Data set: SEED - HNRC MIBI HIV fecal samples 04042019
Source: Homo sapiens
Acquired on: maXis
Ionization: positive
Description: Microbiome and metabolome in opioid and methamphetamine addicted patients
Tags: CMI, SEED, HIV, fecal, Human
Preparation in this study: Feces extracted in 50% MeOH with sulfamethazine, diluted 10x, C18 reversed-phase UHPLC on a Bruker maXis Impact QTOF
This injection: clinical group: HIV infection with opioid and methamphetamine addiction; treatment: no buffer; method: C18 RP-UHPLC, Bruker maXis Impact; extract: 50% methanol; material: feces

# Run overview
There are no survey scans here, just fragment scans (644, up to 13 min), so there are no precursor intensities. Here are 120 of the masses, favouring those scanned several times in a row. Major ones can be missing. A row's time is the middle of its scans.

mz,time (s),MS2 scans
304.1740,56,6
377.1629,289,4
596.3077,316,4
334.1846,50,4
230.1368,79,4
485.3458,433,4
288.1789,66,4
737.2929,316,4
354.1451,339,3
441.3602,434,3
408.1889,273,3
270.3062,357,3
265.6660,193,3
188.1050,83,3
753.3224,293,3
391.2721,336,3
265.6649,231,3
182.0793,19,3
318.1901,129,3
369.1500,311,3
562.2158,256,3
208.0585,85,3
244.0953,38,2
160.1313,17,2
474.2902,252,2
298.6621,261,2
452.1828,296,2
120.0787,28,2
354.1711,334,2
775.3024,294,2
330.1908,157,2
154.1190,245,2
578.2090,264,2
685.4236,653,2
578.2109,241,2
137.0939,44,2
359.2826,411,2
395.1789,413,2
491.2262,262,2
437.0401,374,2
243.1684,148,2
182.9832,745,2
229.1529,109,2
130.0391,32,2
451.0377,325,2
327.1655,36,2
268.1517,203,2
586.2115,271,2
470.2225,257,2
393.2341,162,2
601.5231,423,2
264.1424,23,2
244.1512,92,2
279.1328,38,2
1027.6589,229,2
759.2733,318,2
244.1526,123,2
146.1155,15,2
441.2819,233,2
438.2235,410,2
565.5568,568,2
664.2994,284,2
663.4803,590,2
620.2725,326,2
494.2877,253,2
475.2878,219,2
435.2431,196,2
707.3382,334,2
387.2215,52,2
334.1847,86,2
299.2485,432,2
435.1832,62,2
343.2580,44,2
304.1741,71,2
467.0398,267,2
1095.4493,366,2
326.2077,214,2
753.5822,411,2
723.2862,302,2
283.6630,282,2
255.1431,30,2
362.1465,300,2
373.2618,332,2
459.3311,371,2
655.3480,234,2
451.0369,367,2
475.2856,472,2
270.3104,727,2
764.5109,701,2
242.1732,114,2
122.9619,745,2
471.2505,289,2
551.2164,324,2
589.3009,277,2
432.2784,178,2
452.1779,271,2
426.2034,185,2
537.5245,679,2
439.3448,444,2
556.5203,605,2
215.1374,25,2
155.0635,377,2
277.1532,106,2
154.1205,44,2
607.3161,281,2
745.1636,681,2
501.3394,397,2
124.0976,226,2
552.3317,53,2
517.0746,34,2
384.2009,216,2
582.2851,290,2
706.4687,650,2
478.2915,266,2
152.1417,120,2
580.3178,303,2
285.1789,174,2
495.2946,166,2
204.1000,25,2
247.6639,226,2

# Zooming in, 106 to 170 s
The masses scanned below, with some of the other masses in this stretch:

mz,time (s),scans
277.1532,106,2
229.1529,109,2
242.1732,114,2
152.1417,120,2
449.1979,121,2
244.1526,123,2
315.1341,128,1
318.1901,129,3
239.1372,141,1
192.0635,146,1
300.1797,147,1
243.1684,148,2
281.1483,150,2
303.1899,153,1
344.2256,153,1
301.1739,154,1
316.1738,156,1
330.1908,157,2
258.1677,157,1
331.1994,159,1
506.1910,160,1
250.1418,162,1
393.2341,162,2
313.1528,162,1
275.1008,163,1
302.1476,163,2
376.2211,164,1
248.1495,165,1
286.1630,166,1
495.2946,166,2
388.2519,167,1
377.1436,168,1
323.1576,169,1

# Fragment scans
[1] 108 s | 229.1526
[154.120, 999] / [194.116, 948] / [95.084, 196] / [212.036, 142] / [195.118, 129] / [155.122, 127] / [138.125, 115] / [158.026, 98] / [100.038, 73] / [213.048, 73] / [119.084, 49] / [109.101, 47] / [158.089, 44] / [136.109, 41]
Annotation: Losses from the precursor: H2O + NH3 to 194.116, C2H5NO2 to 154.120. No confident formula. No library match.

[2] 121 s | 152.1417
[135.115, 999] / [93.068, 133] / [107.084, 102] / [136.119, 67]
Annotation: Losses from the precursor: NH3 to 135.115, C2H7N to 107.084, C3H9N to 93.068. No confident formula. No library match.

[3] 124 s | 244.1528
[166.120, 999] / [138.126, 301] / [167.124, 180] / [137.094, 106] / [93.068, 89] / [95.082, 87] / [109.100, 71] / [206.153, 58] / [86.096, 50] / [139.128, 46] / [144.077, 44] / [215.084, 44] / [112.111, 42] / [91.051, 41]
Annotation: Ion formula probably C12H22NO4+. The call may need more than this one scan.

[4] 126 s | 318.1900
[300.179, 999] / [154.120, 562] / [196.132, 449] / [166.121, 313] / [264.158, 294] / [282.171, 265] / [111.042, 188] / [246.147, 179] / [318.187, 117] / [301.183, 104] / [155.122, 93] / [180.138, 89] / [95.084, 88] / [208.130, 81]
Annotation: C15H28NO6+; most likely C15H27NO6 as [M+H]+. No structure assigned.
Annotated peaks: m/z 318.187 precursor; m/z 300.179 C15H26NO5+ loss of H2O; m/z 282.171 C15H24NO4+ loss of 2 H2O; m/z 264.158 C15H22NO3+ loss of 3 H2O; m/z 246.147 C15H20NO2+; m/z 196.132 C11H18NO2+; m/z 180.138 C11H18NO+; m/z 166.121 C10H16NO+; m/z 95.084 C7H11+

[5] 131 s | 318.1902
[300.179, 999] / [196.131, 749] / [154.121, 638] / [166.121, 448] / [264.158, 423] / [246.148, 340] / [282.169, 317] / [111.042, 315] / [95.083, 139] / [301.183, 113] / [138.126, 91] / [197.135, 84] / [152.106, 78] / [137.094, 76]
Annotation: C15H28NO6+; most likely C15H27NO6 as [M+H]+. No structure assigned.
Annotated peaks: m/z 300.179 C15H26NO5+ loss of H2O; m/z 282.169 C15H24NO4+ loss of 2 H2O; m/z 264.158 C15H22NO3+ loss of 3 H2O; m/z 246.148 C15H20NO2+; m/z 196.131 C11H18NO2+; m/z 166.121 C10H16NO+; m/z 152.106 C9H14NO+

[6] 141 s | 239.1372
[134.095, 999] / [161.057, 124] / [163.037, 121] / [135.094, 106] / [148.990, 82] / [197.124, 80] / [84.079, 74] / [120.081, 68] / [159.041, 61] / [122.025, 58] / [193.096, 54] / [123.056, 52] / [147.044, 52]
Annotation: C12H19N2O3+; most likely C12H18N2O3 as [M+H]+. No structure assigned. Class: Carboxylic acids and derivatives. This scan alone may not settle the call.
Possible structures for C12H18N2O3 [M+H]+ (probability): CC(=O)NC(CCCCn1cccc1)C(=O)O (in silico) 0.17; other 0.83
Annotated peaks: m/z 193.096 C10H13N2O2+ loss of C2H6O; m/z 147.044 C9H7O2+; m/z 134.095 C9H12N+; m/z 123.056 C6H7N2O+; m/z 120.081 C8H10N+

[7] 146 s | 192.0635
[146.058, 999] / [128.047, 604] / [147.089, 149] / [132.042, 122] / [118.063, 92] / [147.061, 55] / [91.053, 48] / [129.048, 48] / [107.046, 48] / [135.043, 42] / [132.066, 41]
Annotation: Losses from the precursor: CH2O2 to 146.058, C2H4O2 to 132.042, CH2O2 + H2O to 128.047. Ranked ion formulas (unconfirmed): C8H11NNaO3+ 0.09. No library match.

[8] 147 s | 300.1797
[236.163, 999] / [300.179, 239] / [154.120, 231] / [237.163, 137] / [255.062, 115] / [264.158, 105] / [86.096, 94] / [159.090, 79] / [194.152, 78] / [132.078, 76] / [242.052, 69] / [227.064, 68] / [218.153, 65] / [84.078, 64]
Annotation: Ion formula probably C15H26NO5+.
Annotated peaks: m/z 300.179 precursor; m/z 264.158 C15H22NO3+ loss of 2 H2O; m/z 236.163 C14H22NO2+ loss of CH2O2 + H2O; m/z 218.153 C14H20NO+; m/z 194.152 C12H20NO+; m/z 86.096 C5H12N+

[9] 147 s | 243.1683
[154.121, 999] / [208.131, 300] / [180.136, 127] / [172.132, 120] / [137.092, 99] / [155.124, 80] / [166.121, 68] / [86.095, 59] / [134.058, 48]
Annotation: Losses from the precursor: H2O + NH3 to 208.131. Low-mass fragments fit 86.095 C5H12N+. No confident formula. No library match.

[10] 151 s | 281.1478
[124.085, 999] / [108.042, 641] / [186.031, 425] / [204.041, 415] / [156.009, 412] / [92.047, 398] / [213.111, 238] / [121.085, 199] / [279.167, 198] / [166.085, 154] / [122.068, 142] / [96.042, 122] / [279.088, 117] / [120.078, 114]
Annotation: Low-mass fragments fit 121.085 C5H13O3+. No confident formula. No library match.

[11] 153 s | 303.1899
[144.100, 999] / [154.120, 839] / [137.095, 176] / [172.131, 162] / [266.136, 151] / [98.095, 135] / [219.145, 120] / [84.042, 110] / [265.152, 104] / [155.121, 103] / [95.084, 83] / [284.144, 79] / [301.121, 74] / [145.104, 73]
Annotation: Ion formula probably C14H27N2O5+. Another ion of the same compound would help confirm this. Much of the strong signal is not assigned to this ion.

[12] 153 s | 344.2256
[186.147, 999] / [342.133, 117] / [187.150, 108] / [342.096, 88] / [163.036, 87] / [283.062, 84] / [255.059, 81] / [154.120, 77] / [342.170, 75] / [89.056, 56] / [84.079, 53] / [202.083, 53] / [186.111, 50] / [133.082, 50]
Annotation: Ion formula probably C14H34NO8+. This scan alone may not settle the call.
Annotated peaks: m/z 186.147 C10H20NO2+; m/z 186.111 C9H16NO3+

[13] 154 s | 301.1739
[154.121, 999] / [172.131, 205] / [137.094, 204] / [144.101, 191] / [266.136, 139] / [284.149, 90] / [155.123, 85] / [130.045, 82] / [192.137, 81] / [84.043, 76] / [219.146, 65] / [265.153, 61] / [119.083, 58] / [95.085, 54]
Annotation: Losses from the precursor: H2O + NH3 to 266.136, C5H7NO3 to 172.131. No confident formula. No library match.

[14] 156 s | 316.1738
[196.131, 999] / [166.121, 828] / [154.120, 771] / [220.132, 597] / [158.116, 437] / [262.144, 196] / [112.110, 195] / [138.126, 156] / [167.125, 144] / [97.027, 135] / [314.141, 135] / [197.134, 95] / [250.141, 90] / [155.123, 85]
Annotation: C15H26NO6+; most likely C15H25NO6 as [M+H]+. No structure assigned.
Annotated peaks: m/z 262.144 C15H20NO3+ loss of 3 H2O; m/z 220.132 C13H18NO2+; m/z 196.131 C11H18NO2+; m/z 166.121 C10H16NO+; m/z 158.116 C8H16NO2+; m/z 97.027 C5H5O2+

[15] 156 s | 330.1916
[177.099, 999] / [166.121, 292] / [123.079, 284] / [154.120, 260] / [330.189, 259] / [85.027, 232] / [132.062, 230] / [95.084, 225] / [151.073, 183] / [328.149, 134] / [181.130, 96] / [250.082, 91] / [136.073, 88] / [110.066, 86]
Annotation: Ion formula probably C16H28NO6+. Another ion of the same compound would help confirm this.
Annotated peaks: m/z 330.189 precursor; m/z 166.121 C10H16NO+; m/z 95.084 C7H11+; m/z 85.027 C4H5O2+

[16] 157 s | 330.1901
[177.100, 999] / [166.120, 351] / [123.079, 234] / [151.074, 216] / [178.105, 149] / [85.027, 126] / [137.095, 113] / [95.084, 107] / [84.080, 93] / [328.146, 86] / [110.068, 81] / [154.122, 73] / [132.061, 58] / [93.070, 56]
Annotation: Low-mass fragments fit 93.070 C7H9+, 84.080 C5H10N+. No confident formula. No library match.

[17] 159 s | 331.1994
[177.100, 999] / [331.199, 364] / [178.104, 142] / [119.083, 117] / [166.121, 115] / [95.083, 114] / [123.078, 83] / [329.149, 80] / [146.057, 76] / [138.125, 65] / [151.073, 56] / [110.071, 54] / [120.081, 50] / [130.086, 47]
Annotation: Ion formula probably C17H28N2NaO3+.
Possible structures for C17H28N2O3 [M+Na]+ (probability): C=CCCCCOC(C)C(=O)N1CCCC1C(=O)NC1CC1 0.14; other 0.86
Annotated peaks: m/z 331.199 precursor; m/z 177.100 C8H14N2NaO+; m/z 151.073 C7H12NaO2+; m/z 146.057 C7H9NNaO+; m/z 138.125 C7H17NNa+; m/z 130.086 C6H12NO2+; m/z 123.078 C6H12NaO+; m/z 120.081 C8H10N+

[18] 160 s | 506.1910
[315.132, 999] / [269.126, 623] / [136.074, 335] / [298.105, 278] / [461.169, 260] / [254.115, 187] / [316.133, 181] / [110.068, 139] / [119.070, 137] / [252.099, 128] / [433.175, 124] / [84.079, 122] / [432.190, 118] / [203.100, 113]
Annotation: C27H28N3O7+; most likely C27H27N3O7 as [M+H]+. No structure assigned. Class: Carboxylic acids and derivatives.
Possible structures for C27H27N3O7 [M+H]+ (probability): NC1Cc2ccc(O)c(c2)Oc2ccc(cc2)CC(C(=O)O)NC(=O)C(Cc2ccc(O)cc2)NC1=O (in silico) 0.14; NC1Cc2ccc(cc2)Oc2cc(ccc2O)CC(C(=O)O)N=C(O)C(Cc2ccc(O)cc2)N=C1O (in silico) 0.03; other 0.83
Annotated peaks: m/z 461.169 C26H25N2O6+ loss of CH3NO; m/z 433.175 C25H25N2O5+ loss of C2H3NO2; m/z 432.190 C25H26N3O4+ loss of C2H2O3; m/z 315.132 C17H19N2O4+; m/z 252.099 C11H14N3O4+; m/z 119.070 C5H11O3+

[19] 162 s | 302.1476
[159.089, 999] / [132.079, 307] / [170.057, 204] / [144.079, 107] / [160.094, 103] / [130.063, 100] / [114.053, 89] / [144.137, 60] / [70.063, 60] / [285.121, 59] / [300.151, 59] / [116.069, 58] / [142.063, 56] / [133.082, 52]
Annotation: Likely trp-pro, NC(Cc1c[nH]c2ccccc12)C(=O)N1CCCC1C(=O)O or a close isomer (C16H19N3O3, [M+H]+). Class: Carboxylic acids and derivatives.
Annotated peaks: m/z 285.121 C16H17N2O3+ loss of NH3

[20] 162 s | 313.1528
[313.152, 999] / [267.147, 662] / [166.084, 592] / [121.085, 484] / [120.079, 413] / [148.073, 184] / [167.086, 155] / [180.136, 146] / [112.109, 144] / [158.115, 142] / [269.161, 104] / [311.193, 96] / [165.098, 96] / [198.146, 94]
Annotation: Ion formula C18H21N2O3+; adduct and structure open. This scan alone may not settle the call.

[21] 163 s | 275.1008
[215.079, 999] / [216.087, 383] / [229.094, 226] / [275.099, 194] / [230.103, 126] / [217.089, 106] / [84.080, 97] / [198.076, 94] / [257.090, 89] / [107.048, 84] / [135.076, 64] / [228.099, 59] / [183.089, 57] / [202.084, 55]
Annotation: Ion formula probably C12H16N2NaO4+. Another ion of the same compound would help confirm this.
Annotated peaks: m/z 275.099 precursor; m/z 257.090 C12H14N2NaO3+ loss of H2O; m/z 229.094 C11H14N2NaO2+ loss of CH2O2; m/z 215.079 C10H12N2NaO2+ loss of C2H4O2; m/z 202.084 C10H13NNaO2+ loss of C2H3NO2; m/z 198.076 C9H12NO4+ loss of C3H4NNa; m/z 183.089 C10H12N2Na+ loss of C2H4O4; m/z 135.076 C4H11N2O3+; m/z 84.080 C5H10N+

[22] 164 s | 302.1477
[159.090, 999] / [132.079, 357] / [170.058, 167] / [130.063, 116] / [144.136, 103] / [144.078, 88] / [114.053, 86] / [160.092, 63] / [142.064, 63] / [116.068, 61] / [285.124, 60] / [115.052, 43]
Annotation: Likely trp-pro, NC(Cc1c[nH]c2ccccc12)C(=O)N1CCCC1C(=O)O or a close isomer (C16H19N3O3, [M+H]+). This scan alone may not settle the call.
Possible structures for C16H19N3O3 [M+H]+ (probability): trp-pro, NC(Cc1c[nH]c2ccccc12)C(=O)N1CCCC1C(=O)O 0.30; NC(Cc1cc2ccccc2[nH]1)C(=O)N1CCCC1C(=O)O 0.03; other 0.67
Annotated peaks: m/z 285.124 C16H17N2O3+ loss of NH3; m/z 142.064 C10H8N+

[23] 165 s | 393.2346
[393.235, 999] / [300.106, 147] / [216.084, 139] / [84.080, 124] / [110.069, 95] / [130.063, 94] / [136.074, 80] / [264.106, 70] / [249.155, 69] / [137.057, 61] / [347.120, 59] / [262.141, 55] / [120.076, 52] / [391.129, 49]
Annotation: Low-mass fragments fit 84.080 C5H10N+. Possible markers: 84.080 (lysine or pipecolate immonium). No confident formula. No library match.

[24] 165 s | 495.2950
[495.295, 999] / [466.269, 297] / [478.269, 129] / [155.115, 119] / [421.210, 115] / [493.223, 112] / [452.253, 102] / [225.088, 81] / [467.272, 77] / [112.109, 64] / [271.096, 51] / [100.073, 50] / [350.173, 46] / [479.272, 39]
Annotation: C28H39N4O4+; most likely C28H38N4O4 as [M+H]+. No structure assigned.
Possible structures for C28H38N4O4 [M+H]+ (probability): O=C1CC2NCCCNCCCCN(CCCN1)C(=O)CCc1ccc(O)c(c1)Oc1ccc2cc1 (in silico) 0.14; O=C1CC2NCCCNCCCCN(CCCN1)C(=O)C(Cc1ccc(O)cc1)c1cc2ccc1O (in silico) 0.03; other 0.83
Annotated peaks: m/z 495.295 precursor; m/z 478.269 C28H36N3O4+ loss of NH3; m/z 466.269 C27H36N3O4+ loss of CH3N; m/z 452.253 C26H34N3O4+ loss of C2H5N; m/z 421.210 C25H29N2O4+ loss of C3H10N2; m/z 350.173 C22H24NO3+; m/z 225.088 C10H13N2O4+

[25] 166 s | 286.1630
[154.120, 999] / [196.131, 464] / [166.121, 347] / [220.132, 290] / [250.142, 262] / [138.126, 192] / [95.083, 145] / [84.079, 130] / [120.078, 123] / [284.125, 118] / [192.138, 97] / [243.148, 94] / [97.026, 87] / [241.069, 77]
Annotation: C14H24NO5+; most likely C14H23NO5 as [M+H]+. No structure assigned.
Possible structures (probability): O=C1CC2(CCCCC2)CN1C1OC(CO)C(O)C1O as [M+H]+ (in silico) 0.12; CC(C)CC1CC(=O)N(CC2(O)OCC(O)C(O)C2O)C1 as [M+H-H2O]+ 0.03; other 0.85
Annotated peaks: m/z 250.142 C14H20NO3+ loss of 2 H2O; m/z 220.132 C13H18NO2+; m/z 196.131 C11H18NO2+ loss of C3H6O3; m/z 192.138 C12H18NO+ loss of C2H6O4; m/z 166.121 C10H16NO+; m/z 138.126 C9H16N+

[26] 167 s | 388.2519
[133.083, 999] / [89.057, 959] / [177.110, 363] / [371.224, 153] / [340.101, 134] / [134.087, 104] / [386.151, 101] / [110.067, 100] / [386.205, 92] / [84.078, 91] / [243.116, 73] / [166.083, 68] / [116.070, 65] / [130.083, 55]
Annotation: Ion formula C16H38NO9+; adduct and structure open. This scan alone may not settle the call. Much of the strong signal is not assigned to this ion.

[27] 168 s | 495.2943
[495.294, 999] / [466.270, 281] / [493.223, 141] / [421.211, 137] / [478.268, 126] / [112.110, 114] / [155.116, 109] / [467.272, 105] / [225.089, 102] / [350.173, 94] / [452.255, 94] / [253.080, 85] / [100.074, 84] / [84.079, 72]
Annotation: C28H39N4O4+; most likely C28H38N4O4 as [M+H]+. No structure assigned.
Possible structures for C28H38N4O4 [M+H]+ (probability): O=C1CC2NCCCNCCCCN(CCCN1)C(=O)CCc1ccc(O)c(c1)Oc1ccc2cc1 (in silico) 0.14; O=C1CC2NCCCNCCCCN(CCCN1)C(=O)C(Cc1ccc(O)cc1)c1cc2ccc1O (in silico) 0.03; other 0.83
Annotated peaks: m/z 495.294 precursor; m/z 478.268 C28H36N3O4+ loss of NH3; m/z 466.270 C27H36N3O4+ loss of CH3N; m/z 452.255 C26H34N3O4+ loss of C2H5N; m/z 421.211 C25H29N2O4+ loss of C3H10N2; m/z 350.173 C22H24NO3+

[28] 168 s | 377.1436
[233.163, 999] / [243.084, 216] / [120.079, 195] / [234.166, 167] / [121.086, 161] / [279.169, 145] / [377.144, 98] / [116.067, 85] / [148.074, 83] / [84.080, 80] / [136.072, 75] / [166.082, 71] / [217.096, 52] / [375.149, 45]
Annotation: [M+H]+ of C17H20N4O6, probably Riboflavin, Cc1cc2nc3c(=O)[nH]c(=O)nc-3n(CC(O)C(O)C(O)CO)c2cc1C. This scan alone may not settle the call.
Possible structures for C17H20N4O6 [M+H]+ (probability): Riboflavin, Cc1cc2nc3c(=O)[nH]c(=O)nc-3n(CC(O)C(O)C(O)CO)c2cc1C 0.74; Cc1cc2nc3[nH]c(=O)n(CC(O)C(O)C(O)CO)c(=O)c3nc2cc1C 0.05; Cc1ccc2c(nc3c(=O)[nH]c(=O)nc-3n2CC(O)C(O)C(O)CO)c1C 0.04; other 0.17
Annotated peaks: m/z 377.144 precursor; m/z 233.163 C14H21N2O+; m/z 217.096 C12H13N2O2+; m/z 166.082 C4H12N3O4+; m/z 136.072 C3H10N3O3+; m/z 121.086 C5H13O3+; m/z 84.080 C5H10N+

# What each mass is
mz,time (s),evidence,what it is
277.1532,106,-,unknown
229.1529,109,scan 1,unknown
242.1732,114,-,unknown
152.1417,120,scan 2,unknown
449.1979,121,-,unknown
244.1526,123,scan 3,tentatively C12H22NO4+
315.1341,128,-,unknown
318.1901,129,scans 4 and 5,probably C15H27NO6 [M+H]+
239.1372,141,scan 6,probably C12H18N2O3 [M+H]+
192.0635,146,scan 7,unknown
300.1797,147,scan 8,tentatively C15H26NO5+
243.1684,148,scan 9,unknown
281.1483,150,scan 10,unknown
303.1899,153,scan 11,tentatively C14H27N2O5+ (the spectrum may be mixed)
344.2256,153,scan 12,tentatively C14H34NO8+
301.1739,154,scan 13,unknown
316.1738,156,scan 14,probably C15H25NO6 [M+H]+
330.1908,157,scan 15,tentatively C16H28NO6+
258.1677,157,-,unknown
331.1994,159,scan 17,tentatively C17H28N2NaO3+
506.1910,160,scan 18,probably C27H27N3O7 [M+H]+
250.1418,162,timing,probably [M+H-2H2O]+ of the molecule that gives 286.1630 (C14H23NO5)
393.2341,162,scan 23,unknown
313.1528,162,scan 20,probably C18H21N2O3+
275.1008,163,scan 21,tentatively C12H16N2NaO4+
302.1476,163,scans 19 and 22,"likely trp-pro or an isomer, C16H19N3O3 [M+H]+"
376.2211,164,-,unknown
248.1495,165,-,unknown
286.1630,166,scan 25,probably C14H23NO5 [M+H]+
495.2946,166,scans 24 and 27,probably C28H38N4O4 [M+H]+
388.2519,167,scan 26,probably C16H38NO9+ (the spectrum may be mixed)
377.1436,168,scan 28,"likely Riboflavin, C17H20N4O6 [M+H]+"
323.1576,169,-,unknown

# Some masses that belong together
- At 166 s, 2 masses probably come from one molecule, C14H23NO5: 286.1630 [M+H]+ and 250.1418 [M+H-2H2O]+.